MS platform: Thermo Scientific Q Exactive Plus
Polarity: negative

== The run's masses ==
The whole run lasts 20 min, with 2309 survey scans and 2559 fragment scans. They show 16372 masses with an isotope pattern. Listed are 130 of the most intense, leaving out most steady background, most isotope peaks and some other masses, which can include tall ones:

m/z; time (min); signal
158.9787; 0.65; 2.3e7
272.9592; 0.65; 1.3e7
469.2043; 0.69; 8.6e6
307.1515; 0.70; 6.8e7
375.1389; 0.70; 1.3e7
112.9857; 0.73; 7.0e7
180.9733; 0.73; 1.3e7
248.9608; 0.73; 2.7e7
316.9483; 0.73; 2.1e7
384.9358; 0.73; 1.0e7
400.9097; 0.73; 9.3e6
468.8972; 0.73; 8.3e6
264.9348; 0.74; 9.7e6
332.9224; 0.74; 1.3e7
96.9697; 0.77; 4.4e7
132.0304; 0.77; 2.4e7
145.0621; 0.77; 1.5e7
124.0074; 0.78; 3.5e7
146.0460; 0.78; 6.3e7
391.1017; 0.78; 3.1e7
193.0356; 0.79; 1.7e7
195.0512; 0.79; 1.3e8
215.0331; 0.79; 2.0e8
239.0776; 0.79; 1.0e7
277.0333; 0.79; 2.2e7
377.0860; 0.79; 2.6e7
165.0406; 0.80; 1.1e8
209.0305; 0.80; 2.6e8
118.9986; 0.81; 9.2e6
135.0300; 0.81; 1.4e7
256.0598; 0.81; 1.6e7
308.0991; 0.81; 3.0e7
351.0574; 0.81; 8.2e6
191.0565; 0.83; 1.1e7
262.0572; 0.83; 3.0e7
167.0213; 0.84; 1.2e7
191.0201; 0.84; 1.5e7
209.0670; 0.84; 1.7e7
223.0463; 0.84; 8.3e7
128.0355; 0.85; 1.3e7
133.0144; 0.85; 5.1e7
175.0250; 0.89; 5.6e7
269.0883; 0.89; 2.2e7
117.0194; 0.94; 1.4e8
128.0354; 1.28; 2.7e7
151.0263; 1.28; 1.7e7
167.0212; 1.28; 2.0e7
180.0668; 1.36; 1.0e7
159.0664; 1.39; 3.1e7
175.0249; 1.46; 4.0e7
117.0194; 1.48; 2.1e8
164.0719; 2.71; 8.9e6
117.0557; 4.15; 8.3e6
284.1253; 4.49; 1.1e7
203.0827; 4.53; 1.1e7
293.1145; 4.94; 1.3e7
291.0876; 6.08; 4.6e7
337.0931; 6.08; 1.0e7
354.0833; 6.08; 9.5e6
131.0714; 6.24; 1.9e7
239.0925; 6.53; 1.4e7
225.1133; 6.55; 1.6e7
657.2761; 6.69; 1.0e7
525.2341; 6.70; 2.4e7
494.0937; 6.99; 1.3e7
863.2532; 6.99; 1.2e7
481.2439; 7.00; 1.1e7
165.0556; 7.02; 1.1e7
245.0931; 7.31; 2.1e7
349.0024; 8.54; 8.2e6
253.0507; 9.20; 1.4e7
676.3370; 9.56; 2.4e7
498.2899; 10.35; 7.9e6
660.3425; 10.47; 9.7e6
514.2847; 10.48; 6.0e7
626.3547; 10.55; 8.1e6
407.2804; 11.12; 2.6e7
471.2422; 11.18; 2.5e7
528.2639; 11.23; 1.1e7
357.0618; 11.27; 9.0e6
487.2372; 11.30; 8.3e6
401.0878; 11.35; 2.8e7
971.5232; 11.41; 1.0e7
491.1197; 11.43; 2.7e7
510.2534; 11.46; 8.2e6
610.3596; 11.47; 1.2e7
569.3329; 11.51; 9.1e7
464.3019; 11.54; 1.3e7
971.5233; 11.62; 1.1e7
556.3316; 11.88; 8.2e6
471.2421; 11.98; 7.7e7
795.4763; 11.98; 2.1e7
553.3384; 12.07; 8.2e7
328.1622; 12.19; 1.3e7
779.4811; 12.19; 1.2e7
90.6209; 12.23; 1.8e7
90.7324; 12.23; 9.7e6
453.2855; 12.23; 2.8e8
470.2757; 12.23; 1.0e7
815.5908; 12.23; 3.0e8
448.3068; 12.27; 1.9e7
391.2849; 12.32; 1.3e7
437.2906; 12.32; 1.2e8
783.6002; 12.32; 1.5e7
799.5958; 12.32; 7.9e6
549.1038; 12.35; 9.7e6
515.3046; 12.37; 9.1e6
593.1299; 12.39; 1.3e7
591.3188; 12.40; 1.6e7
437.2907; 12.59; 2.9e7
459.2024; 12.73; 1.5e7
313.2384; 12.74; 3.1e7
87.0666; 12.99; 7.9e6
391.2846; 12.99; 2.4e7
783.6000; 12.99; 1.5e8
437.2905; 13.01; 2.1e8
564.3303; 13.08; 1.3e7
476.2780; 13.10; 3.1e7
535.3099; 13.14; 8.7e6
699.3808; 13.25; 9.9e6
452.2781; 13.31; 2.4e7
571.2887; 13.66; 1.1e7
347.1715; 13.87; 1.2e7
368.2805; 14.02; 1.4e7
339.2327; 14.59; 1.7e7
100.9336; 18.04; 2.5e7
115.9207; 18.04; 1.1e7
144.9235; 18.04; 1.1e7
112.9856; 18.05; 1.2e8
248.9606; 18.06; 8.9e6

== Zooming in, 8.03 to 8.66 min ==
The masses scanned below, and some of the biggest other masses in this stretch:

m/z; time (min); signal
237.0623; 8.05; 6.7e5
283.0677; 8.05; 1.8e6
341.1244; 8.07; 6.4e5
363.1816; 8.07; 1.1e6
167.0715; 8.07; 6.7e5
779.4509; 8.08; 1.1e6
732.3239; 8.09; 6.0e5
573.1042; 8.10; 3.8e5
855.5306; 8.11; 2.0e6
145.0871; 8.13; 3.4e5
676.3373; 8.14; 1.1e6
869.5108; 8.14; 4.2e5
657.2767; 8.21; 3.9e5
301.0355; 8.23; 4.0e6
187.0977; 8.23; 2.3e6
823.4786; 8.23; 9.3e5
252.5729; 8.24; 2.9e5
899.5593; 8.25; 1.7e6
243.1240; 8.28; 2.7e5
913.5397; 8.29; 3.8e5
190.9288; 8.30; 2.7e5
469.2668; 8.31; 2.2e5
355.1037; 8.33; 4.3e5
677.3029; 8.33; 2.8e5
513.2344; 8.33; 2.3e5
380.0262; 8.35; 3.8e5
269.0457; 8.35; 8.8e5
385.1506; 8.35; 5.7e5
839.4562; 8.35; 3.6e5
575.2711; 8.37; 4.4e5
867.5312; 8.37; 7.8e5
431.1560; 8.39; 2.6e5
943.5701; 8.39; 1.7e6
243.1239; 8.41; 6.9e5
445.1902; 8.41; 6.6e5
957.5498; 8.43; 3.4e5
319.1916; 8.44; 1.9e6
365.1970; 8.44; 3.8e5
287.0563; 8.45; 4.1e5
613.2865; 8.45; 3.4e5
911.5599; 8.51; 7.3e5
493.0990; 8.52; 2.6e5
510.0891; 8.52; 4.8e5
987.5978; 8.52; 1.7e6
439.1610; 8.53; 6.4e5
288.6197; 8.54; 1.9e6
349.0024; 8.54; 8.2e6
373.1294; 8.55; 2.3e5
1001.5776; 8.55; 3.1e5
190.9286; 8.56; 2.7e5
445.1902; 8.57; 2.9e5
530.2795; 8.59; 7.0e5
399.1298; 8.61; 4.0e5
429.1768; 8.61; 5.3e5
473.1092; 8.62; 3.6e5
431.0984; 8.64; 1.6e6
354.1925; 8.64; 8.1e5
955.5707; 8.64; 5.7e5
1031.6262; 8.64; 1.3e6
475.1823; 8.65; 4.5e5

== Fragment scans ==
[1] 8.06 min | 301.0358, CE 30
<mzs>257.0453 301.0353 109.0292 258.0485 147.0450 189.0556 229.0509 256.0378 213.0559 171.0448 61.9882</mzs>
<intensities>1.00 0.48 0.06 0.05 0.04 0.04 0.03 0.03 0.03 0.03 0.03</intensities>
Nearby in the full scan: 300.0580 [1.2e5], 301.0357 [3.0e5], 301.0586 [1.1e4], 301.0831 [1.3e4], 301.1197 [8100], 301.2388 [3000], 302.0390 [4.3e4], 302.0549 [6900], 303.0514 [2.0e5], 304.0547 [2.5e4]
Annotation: Ion C15H9O7-, likely [M-H]- of C15H10O7; structure open. (p = 0.99).
Structure candidates for C15H10O7 [M-H]-, most likely first: 3-(3,4-dihydroxyphenyl)-4,6,8-trihydroxychromen-2-one, O=c1oc2c(O)cc(O)cc2c(O)c1-c1ccc(O)c(O)c1, p=0.10; O=C(O)c1c(-c2ccc(O)c(O)c2)oc2cc(O)cc(O)c12 (in silico), p=0.09; not listed, p=0.81
Fragment ions: 301.0353 C15H9O7- precursor; 257.0453 C14H9O5-

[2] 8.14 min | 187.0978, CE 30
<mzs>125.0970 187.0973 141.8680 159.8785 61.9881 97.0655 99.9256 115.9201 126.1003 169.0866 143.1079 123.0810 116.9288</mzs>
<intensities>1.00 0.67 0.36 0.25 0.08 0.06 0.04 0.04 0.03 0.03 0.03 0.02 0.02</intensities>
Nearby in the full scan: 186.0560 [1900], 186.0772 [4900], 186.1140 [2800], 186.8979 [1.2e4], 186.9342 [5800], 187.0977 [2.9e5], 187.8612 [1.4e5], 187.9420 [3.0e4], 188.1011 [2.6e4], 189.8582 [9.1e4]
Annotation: Best ion formula, uncertain: C9H15O4-. The call may need more than this one scan. (p = 0.77).
Structure candidates for C9H16O4 [M-H]-, most likely first: Azelaic acid, O=C(O)CCCCCCCC(=O)O, p=0.22; not listed, p=0.78
Fragment ions: 187.0973 C9H15O4- precursor; 125.0970 C8H13O-; 97.0655 C6H9O-

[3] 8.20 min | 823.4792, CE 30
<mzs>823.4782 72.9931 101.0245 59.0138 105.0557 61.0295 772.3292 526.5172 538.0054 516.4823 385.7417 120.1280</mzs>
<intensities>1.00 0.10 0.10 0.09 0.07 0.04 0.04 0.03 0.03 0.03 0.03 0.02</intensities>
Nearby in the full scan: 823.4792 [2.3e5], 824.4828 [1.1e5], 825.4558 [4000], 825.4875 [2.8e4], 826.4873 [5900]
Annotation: Not annotated.

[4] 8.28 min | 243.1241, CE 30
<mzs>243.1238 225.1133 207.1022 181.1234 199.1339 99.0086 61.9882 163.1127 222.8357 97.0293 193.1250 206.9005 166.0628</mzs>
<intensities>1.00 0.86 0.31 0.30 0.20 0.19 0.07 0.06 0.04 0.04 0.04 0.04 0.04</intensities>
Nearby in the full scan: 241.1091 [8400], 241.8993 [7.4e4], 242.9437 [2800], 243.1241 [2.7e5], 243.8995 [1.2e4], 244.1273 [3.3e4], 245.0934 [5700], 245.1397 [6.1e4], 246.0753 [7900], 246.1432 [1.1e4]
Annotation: [M-H]- of 4-Oxododecanedioic acid (C12H20O5); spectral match. O=C(O)CCCCCCCC(=O)CCC(=O)O.
Fragment ions: 243.1238 C12H19O5- precursor; 225.1133 C12H17O4-; 207.1022 C12H15O3-; 199.1339 C11H19O3-; 181.1234 C11H17O2-; 163.1127 C11H15O-; 99.0086 C4H3O3- from *C(=O)CCC(=O)O; 97.0293 C5H5O2-

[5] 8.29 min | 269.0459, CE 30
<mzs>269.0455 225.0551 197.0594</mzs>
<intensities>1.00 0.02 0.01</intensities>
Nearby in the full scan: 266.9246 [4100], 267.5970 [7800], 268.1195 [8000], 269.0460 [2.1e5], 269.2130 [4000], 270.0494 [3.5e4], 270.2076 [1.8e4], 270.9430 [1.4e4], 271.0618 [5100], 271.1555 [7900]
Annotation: Ion C15H9O5-, likely [M-H]- of C15H10O5; structure open. A better scan would help confirm this. (p = 0.78).
Structure candidates for C15H10O5 [M-H]-, most likely first: O=c1c(-c2ccc(O)cc2)coc2c(O)c(O)ccc12, p=0.41; Islandicin, Cc1cc(O)c2c(c1O)C(=O)c1cccc(O)c1C2=O, p=0.09; Emodin, Cc1cc(O)c2c(c1)C(=O)c1cc(O)cc(O)c1C2=O, p=0.06; not listed, p=0.44
Fragment ions: 269.0455 C15H9O5- precursor; 225.0551 C14H9O3-

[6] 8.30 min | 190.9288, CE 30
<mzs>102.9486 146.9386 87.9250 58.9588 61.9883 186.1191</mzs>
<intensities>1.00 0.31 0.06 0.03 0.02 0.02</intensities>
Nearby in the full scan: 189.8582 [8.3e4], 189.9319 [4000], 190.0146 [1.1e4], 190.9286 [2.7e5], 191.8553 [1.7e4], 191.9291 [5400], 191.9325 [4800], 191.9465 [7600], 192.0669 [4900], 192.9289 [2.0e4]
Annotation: Likely inorganic or metal-containing ion. (p = 0.80)

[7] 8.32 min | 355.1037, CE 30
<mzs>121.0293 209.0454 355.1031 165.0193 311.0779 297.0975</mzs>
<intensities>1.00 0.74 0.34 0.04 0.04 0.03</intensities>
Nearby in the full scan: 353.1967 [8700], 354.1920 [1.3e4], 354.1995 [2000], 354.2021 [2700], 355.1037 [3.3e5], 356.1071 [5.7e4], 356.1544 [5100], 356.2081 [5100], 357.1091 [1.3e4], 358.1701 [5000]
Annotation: Ion C16H19O9-, likely [M-H]- of C16H20O9; structure open. (p = 0.94).
Structure candidates for C16H20O9 [M-H]-, most likely first: O=C(O)COCCOCCOC(=O)c1ccc(C(=O)OCCO)cc1 (in silico), p=0.14; not listed, p=0.86
Fragment ions: 355.1031 C16H19O9- precursor; 209.0454 C10H9O5-; 121.0293 C7H5O2-

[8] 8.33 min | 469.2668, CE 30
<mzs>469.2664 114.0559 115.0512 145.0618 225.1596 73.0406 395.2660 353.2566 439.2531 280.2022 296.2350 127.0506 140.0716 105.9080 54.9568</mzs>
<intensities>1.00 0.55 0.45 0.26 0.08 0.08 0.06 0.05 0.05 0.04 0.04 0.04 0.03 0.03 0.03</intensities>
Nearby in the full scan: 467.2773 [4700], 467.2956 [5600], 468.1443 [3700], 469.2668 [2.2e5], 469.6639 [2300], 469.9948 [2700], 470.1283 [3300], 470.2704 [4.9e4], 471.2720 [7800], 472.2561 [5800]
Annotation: Ion C22H37N4O7-, likely [M-H]- of C22H38N4O7; structure open. (p = 0.98).
Fragment ions: 469.2664 C22H37N4O7- precursor; 395.2660 C20H35N4O4-; 296.2350 C16H30N3O2-; 280.2022 C15H26N3O2-; 145.0618 C5H9N2O3-; 140.0716 C7H10NO2-; 127.0506 C5H7N2O2-; 115.0512 C4H7N2O2-; 114.0559 C5H8NO2-; 73.0406 C2H5N2O-

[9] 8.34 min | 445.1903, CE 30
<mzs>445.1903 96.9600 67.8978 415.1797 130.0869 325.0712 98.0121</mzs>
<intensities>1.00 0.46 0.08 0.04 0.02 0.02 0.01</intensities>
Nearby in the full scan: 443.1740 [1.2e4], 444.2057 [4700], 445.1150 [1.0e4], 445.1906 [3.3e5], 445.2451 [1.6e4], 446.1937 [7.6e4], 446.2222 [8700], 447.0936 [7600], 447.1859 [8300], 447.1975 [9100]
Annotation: Ion C21H33O8S-, likely [M-H]- of C21H34O8S; structure open. (p = 0.90). Likely class: Steroids and steroid derivatives. A better scan would help confirm this.
Structure candidates for C21H34O8S [M-H]-, most likely first: CC12CCC(O)CC1CCC1C2C(OS(=O)(=O)O)CC2(C)C1CCC2(O)C(=O)CO (in silico), p=0.06; Ptilosteroid A, C=CC1C(O)C(O)C2C3CCC4C(O)C(O)C(OS(=O)(=O)O)CC4(C)C3CCC12C, p=0.04; CC12CCC(OS(=O)(=O)O)CC1CCC1C2C(O)CC2(C)C1CCC2(O)C(=O)CO (in silico), p=0.03; not listed, p=0.87
Fragment ions: 445.1903 C21H33O8S- precursor; 415.1797 C20H31O7S-; 96.9600 HO4S-

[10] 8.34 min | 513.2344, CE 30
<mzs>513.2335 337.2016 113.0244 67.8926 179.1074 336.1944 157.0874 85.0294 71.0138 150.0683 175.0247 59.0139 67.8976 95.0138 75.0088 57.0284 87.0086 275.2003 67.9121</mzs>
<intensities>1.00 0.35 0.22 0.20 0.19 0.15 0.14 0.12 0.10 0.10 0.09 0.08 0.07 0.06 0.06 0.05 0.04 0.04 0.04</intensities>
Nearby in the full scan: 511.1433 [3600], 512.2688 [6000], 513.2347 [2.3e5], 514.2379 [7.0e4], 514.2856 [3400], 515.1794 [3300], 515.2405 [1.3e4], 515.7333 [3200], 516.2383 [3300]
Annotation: The ion is C25H37O11-. (p = 0.98).
Fragment ions: 513.2335 C25H37O11- precursor; 337.2016 C19H29O5-; 336.1944 C19H28O5-•; 179.1074 C11H15O2-; 175.0247 C6H7O6-; 157.0874 C8H13O3-; 150.0683 C9H10O2-•; 113.0244 C5H5O3-; 95.0138 C5H3O2-; 87.0086 C3H3O3-; 85.0294 C4H5O2-; 75.0088 C2H3O3-; 71.0138 C3H3O2-; 59.0139 C2H3O2-

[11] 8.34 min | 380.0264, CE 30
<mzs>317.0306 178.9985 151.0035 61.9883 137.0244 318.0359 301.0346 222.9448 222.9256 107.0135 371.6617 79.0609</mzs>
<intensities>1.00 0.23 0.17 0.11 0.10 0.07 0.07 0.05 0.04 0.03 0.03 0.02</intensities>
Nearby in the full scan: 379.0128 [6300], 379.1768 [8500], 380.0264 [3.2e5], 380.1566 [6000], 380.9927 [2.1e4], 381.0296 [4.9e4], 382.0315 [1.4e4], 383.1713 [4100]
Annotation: Formula only (level 4): ion C15H10NO11-; adduct uncertain.
Fragment ions: 137.0244 C7H5O3-

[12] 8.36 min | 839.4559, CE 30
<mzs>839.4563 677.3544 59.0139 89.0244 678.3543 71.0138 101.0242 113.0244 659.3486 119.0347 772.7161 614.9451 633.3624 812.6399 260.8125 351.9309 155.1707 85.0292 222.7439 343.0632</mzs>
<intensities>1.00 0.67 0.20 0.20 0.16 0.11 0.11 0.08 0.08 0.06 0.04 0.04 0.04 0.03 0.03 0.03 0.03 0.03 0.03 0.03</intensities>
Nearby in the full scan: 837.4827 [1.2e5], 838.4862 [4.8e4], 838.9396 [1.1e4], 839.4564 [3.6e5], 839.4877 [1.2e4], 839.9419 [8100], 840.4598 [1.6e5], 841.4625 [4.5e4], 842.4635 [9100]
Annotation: No annotation.

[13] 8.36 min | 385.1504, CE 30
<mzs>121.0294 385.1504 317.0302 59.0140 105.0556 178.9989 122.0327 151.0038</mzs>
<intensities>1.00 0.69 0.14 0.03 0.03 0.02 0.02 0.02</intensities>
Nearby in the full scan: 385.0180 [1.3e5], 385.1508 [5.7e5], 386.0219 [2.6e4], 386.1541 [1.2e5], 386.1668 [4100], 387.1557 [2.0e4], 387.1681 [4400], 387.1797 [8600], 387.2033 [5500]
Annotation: Ion C18H25O9-, likely [M-H]- of C18H26O9; structure open. (p = 0.95). Likely class: Benzene and substituted derivatives.
Structure candidates for C18H26O9 [M-H]-, most likely first: O=C(O)c1ccc(C(=O)OCCOCCOCCOCCOCCO)cc1 (in silico), p=0.11; O=C(O)c1ccccc1C(=O)OCCOCCOCCOCCOCCO (in silico), p=0.07; O=C(OCCOCCO)c1ccccc1C(=O)OCCOCCOCCO, p=0.03; not listed, p=0.79
Fragment ions: 385.1504 C18H25O9- precursor; 121.0294 C7H5O2-

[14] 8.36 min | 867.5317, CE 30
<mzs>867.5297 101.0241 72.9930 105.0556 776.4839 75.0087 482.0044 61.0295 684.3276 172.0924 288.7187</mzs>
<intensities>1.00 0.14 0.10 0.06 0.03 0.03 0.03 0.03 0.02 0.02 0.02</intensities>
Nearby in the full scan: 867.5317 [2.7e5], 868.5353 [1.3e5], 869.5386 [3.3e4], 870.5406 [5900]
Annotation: No confident match or formula.

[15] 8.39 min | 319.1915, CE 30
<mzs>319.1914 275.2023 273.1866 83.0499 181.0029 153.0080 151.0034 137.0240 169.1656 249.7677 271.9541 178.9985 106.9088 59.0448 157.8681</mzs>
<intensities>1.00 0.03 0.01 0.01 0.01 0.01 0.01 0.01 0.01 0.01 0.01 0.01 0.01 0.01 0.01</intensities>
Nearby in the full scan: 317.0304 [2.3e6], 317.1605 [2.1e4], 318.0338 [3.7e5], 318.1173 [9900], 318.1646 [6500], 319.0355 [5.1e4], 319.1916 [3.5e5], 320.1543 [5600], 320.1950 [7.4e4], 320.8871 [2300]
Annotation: The ion is C19H27O4-. (p = 0.96).
Fragment ions: 319.1914 C19H27O4- precursor; 275.2023 C18H27O2-; 273.1866 C18H25O2-; 137.0240 C7H5O3-; 83.0499 C5H7O-

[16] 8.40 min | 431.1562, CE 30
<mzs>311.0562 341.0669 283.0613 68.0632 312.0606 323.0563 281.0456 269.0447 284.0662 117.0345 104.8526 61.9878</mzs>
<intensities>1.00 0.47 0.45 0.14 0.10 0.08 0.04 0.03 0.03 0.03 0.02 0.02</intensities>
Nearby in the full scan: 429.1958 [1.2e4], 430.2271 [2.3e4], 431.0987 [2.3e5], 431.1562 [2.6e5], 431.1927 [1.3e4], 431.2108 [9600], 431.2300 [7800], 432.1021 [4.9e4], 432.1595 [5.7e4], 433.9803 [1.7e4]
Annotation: Best ion formula, uncertain: C19H27O11-. Another ion of the same compound would help confirm this. Some main peaks are unassigned, so the spectrum may be mixed. The spectrum may be mixed.

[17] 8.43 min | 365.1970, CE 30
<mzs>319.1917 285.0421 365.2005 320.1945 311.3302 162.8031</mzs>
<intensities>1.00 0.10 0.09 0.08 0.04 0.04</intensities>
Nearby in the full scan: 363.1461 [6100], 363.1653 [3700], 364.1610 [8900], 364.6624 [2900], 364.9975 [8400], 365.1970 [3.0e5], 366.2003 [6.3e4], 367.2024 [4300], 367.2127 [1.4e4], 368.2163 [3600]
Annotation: The ion is C20H29O6-. (p = 0.95).
Fragment ions: 365.2005 C20H29O6- precursor; 319.1917 C19H27O4-

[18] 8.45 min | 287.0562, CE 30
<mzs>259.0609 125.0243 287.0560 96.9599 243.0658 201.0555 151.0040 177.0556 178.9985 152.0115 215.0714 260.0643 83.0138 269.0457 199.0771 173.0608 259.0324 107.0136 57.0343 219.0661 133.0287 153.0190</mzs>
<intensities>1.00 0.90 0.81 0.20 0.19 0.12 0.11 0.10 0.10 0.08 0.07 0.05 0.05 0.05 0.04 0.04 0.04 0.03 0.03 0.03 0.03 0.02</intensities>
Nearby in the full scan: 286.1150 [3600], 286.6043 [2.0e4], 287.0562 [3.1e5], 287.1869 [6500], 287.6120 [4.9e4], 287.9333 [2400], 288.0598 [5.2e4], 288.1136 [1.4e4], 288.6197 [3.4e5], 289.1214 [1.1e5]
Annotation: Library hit: Dihydrokaempferol; C15H12O6; [M-H]-; O=C1c2c(O)cc(O)cc2OC(c2ccc(O)cc2)C1O. Could also be Maesopsin (O=C1c2c(O)cc(O)cc2OC1(O)Cc1ccc(O)cc1). Compound class: Phenylpropanoids and polyketides > Flavonoids.
Fragment ions: 287.0560 C15H11O6- precursor; 269.0457 C15H9O5-; 259.0609 C14H11O5-; 243.0658 C14H11O4-; 215.0714 C13H11O3-; 201.0555 C12H9O3-; 199.0771 C13H11O2-; 173.0608 C11H9O2-; 153.0190 C7H5O4-; 133.0287 C8H5O2-; 125.0243 C6H5O3-; 83.0138 C4H3O2-; 57.0343 C3H5O-

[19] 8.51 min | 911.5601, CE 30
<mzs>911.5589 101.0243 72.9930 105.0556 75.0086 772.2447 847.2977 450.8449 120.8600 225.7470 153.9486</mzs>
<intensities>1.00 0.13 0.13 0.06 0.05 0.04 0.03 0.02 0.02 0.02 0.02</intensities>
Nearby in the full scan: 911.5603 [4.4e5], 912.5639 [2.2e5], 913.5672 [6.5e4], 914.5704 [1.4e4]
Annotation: Unknown.

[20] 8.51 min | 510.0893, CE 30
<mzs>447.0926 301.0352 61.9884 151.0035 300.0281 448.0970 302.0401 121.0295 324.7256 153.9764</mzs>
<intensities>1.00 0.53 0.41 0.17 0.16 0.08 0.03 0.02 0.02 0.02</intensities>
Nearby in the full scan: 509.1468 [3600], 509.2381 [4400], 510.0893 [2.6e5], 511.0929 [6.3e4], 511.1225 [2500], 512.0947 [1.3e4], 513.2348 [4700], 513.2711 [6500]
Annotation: Best ion formula, uncertain: C21H20NO14-. (p = 0.58).
Fragment ions: 301.0352 C15H9O7-; 300.0281 C15H8O7-•

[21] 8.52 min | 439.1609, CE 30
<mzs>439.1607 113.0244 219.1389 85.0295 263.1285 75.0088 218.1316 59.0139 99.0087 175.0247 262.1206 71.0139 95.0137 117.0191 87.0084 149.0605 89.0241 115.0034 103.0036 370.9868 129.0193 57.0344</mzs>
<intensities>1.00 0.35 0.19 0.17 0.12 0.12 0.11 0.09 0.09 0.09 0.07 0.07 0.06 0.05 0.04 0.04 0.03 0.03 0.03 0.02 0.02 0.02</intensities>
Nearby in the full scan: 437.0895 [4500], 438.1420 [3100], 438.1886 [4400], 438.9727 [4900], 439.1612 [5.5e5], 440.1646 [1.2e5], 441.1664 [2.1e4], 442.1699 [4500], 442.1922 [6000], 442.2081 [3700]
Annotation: Level 3: related to the [M-H]- ion of alpha-CEHC glucuronide, Cc1c(C)c2c(c(C)c1OC1OC(C(=O)O)C(O)C(O)C1O)CCC(C)(CCC(=O)O)O2, with -CH2 (-14.0157 Da). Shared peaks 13, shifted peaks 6. That gives C21H28O10 ([M-H]-). Suggests one CH2 fewer (demethylated form or lower homolog). The formula is firmer than the structure.
Fragment ions: 439.1607 C21H27O10- precursor; 263.1285 C15H19O4-; 262.1206 C15H18O4-•; 219.1389 C14H19O2-; 218.1316 C14H18O2-•; 175.0247 C6H7O6-; 149.0605 C9H9O2-; 129.0193 C5H5O4-; 117.0191 C4H5O4-; 115.0034 C4H3O4-; 113.0244 C5H5O3-; 103.0036 C3H3O4-; 99.0087 C4H3O3-; 95.0137 C5H3O2-; 87.0084 C3H3O3-; 85.0295 C4H5O2-; 75.0088 C2H3O3-; 71.0139 C3H3O2-; 59.0139 C2H3O2-

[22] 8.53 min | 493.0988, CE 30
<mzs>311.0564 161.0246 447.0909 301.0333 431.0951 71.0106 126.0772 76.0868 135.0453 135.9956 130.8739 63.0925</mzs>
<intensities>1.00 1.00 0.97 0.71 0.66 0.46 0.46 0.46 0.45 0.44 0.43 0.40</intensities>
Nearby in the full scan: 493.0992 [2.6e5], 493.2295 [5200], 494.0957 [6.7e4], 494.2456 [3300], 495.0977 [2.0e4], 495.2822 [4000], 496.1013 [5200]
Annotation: Best ion formula, uncertain: C22H21O13-.

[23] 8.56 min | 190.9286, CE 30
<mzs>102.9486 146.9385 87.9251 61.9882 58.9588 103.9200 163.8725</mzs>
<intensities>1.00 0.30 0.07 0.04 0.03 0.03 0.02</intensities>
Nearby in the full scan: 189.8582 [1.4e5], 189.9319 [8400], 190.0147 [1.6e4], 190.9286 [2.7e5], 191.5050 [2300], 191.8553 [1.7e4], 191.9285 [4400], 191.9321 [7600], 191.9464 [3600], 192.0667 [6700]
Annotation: Likely inorganic or metal-containing ion. (p = 0.80)

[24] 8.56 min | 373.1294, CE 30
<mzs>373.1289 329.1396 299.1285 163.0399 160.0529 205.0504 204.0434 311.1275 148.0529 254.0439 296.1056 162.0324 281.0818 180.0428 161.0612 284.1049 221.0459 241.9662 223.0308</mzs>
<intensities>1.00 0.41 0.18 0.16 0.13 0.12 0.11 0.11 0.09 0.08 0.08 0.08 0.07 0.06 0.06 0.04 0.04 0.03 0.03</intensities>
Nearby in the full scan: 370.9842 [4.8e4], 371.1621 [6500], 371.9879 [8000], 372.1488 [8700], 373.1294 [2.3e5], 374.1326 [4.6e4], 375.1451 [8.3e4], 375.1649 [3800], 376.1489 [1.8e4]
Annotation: Ion C20H21O7-, likely [M-H]- of C20H22O7; structure open. (p = 0.99).
Structure candidates for C20H22O7 [M-H]-, most likely first: Nortrachelogenin, COc1cc(CC2COC(=O)C2(O)Cc2ccc(O)c(OC)c2)ccc1O, p=0.15; isohydroxymatairesinol, COc1cc(CC2C(=O)OC(c3ccc(O)c(OC)c3)C2CO)ccc1O, p=0.04; not listed, p=0.81
Fragment ions: 373.1289 C20H21O7- precursor; 329.1396 C19H21O5-; 299.1285 C18H19O4-; 296.1056 C18H16O4-•; 284.1049 C17H16O4-•; 281.0818 C17H13O4-; 254.0439 C11H10O7-•; 221.0459 C11H9O5-; 205.0504 C11H9O4-; 204.0434 C11H8O4-•; 180.0428 C9H8O4-•; 163.0399 C9H7O3-; 162.0324 C9H6O3-•; 161.0612 C10H9O2-; 160.0529 C10H8O2-•; 148.0529 C9H8O2-•

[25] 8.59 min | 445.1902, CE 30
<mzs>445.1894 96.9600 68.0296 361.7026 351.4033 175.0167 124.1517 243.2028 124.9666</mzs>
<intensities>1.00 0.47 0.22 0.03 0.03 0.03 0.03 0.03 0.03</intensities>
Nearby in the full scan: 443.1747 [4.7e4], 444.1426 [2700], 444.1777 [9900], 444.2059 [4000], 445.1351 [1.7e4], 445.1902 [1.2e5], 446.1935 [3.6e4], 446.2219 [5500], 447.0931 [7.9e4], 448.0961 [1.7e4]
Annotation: Ion C21H33O8S-, likely [M-H]- of C21H34O8S; structure open. A better scan would help confirm this. (p = 0.90).
Structure candidates for C21H34O8S [M-H]-, most likely first: CC12CCC(O)CC1CCC1C2C(OS(=O)(=O)O)CC2(C)C1CCC2(O)C(=O)CO (in silico), p=0.06; Ptilosteroid A, C=CC1C(O)C(O)C2C3CCC4C(O)C(O)C(OS(=O)(=O)O)CC4(C)C3CCC12C, p=0.04; CC12CCC(OS(=O)(=O)O)CC1CCC1C2C(O)CC2(C)C1CCC2(O)C(=O)CO (in silico), p=0.03; not listed, p=0.87
Fragment ions: 445.1894 C21H33O8S- precursor; 96.9600 HO4S-

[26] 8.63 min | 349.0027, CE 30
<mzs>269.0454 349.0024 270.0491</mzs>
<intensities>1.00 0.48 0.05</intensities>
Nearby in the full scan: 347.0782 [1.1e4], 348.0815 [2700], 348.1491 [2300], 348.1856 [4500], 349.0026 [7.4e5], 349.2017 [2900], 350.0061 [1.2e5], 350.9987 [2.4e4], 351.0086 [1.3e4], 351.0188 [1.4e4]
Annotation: Ion C15H9O8S-, likely [M-H]- of C15H10O8S; structure open. (p = 0.96).
Fragment ions: 349.0024 C15H9O8S- precursor; 269.0454 C15H9O5-

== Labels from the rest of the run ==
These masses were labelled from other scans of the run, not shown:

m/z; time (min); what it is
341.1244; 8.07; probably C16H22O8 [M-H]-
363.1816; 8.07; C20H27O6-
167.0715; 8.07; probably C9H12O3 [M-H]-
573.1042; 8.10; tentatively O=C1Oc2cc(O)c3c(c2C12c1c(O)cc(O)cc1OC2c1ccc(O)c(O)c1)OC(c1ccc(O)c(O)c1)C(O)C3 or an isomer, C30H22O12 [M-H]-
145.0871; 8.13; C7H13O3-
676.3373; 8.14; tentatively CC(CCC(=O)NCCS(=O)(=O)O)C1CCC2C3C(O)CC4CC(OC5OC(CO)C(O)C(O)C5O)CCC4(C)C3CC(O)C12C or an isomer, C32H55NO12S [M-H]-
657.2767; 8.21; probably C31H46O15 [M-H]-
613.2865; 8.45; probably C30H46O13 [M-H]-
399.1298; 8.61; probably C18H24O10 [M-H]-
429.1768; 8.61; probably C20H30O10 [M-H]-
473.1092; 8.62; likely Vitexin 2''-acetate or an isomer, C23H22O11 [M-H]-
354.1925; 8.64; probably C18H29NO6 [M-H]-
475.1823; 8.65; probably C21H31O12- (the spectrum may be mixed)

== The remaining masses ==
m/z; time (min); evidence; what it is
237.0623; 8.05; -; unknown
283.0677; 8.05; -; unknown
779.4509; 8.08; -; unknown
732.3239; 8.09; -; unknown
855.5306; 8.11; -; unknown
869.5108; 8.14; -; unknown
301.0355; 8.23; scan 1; probably C15H10O7 [M-H]-
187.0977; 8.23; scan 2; tentatively C9H15O4-
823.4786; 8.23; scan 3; unknown
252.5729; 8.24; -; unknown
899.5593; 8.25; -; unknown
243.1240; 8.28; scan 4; putatively 4-Oxododecanedioic acid, C12H20O5 [M-H]-
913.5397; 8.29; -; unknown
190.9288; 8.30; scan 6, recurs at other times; probably an inorganic or metal-containing ion (perhaps background, or a peak's tail)
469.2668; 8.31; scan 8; probably C22H38N4O7 [M-H]-
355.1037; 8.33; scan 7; probably C16H20O9 [M-H]-
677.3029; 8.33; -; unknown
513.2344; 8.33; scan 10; C25H37O11-
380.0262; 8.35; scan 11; C15H10NO11-
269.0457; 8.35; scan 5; probably C15H10O5 [M-H]-
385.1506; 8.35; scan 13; probably C18H26O9 [M-H]-
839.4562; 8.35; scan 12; unknown
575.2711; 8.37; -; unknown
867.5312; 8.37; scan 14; unknown
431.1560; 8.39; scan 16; tentatively C19H27O11- (the spectrum may be mixed)
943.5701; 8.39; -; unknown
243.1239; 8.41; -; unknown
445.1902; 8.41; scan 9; probably C21H34O8S [M-H]-
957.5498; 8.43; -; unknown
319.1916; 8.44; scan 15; C19H27O4-
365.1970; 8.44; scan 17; C20H29O6-
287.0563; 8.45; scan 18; putatively Dihydrokaempferol or an isomer, C15H12O6 [M-H]-
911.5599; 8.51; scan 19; unknown
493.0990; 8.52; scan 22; tentatively C22H21O13-
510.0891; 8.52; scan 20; tentatively C21H20NO14-
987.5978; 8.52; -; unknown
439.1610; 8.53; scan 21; probably C21H28O10 [M-H]-
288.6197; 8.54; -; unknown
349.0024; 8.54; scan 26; probably C15H10O8S [M-H]-
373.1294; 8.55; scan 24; probably C20H22O7 [M-H]-
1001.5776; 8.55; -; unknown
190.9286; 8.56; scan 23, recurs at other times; probably an inorganic or metal-containing ion (perhaps background, or a peak's tail)
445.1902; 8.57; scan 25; probably C21H34O8S [M-H]-
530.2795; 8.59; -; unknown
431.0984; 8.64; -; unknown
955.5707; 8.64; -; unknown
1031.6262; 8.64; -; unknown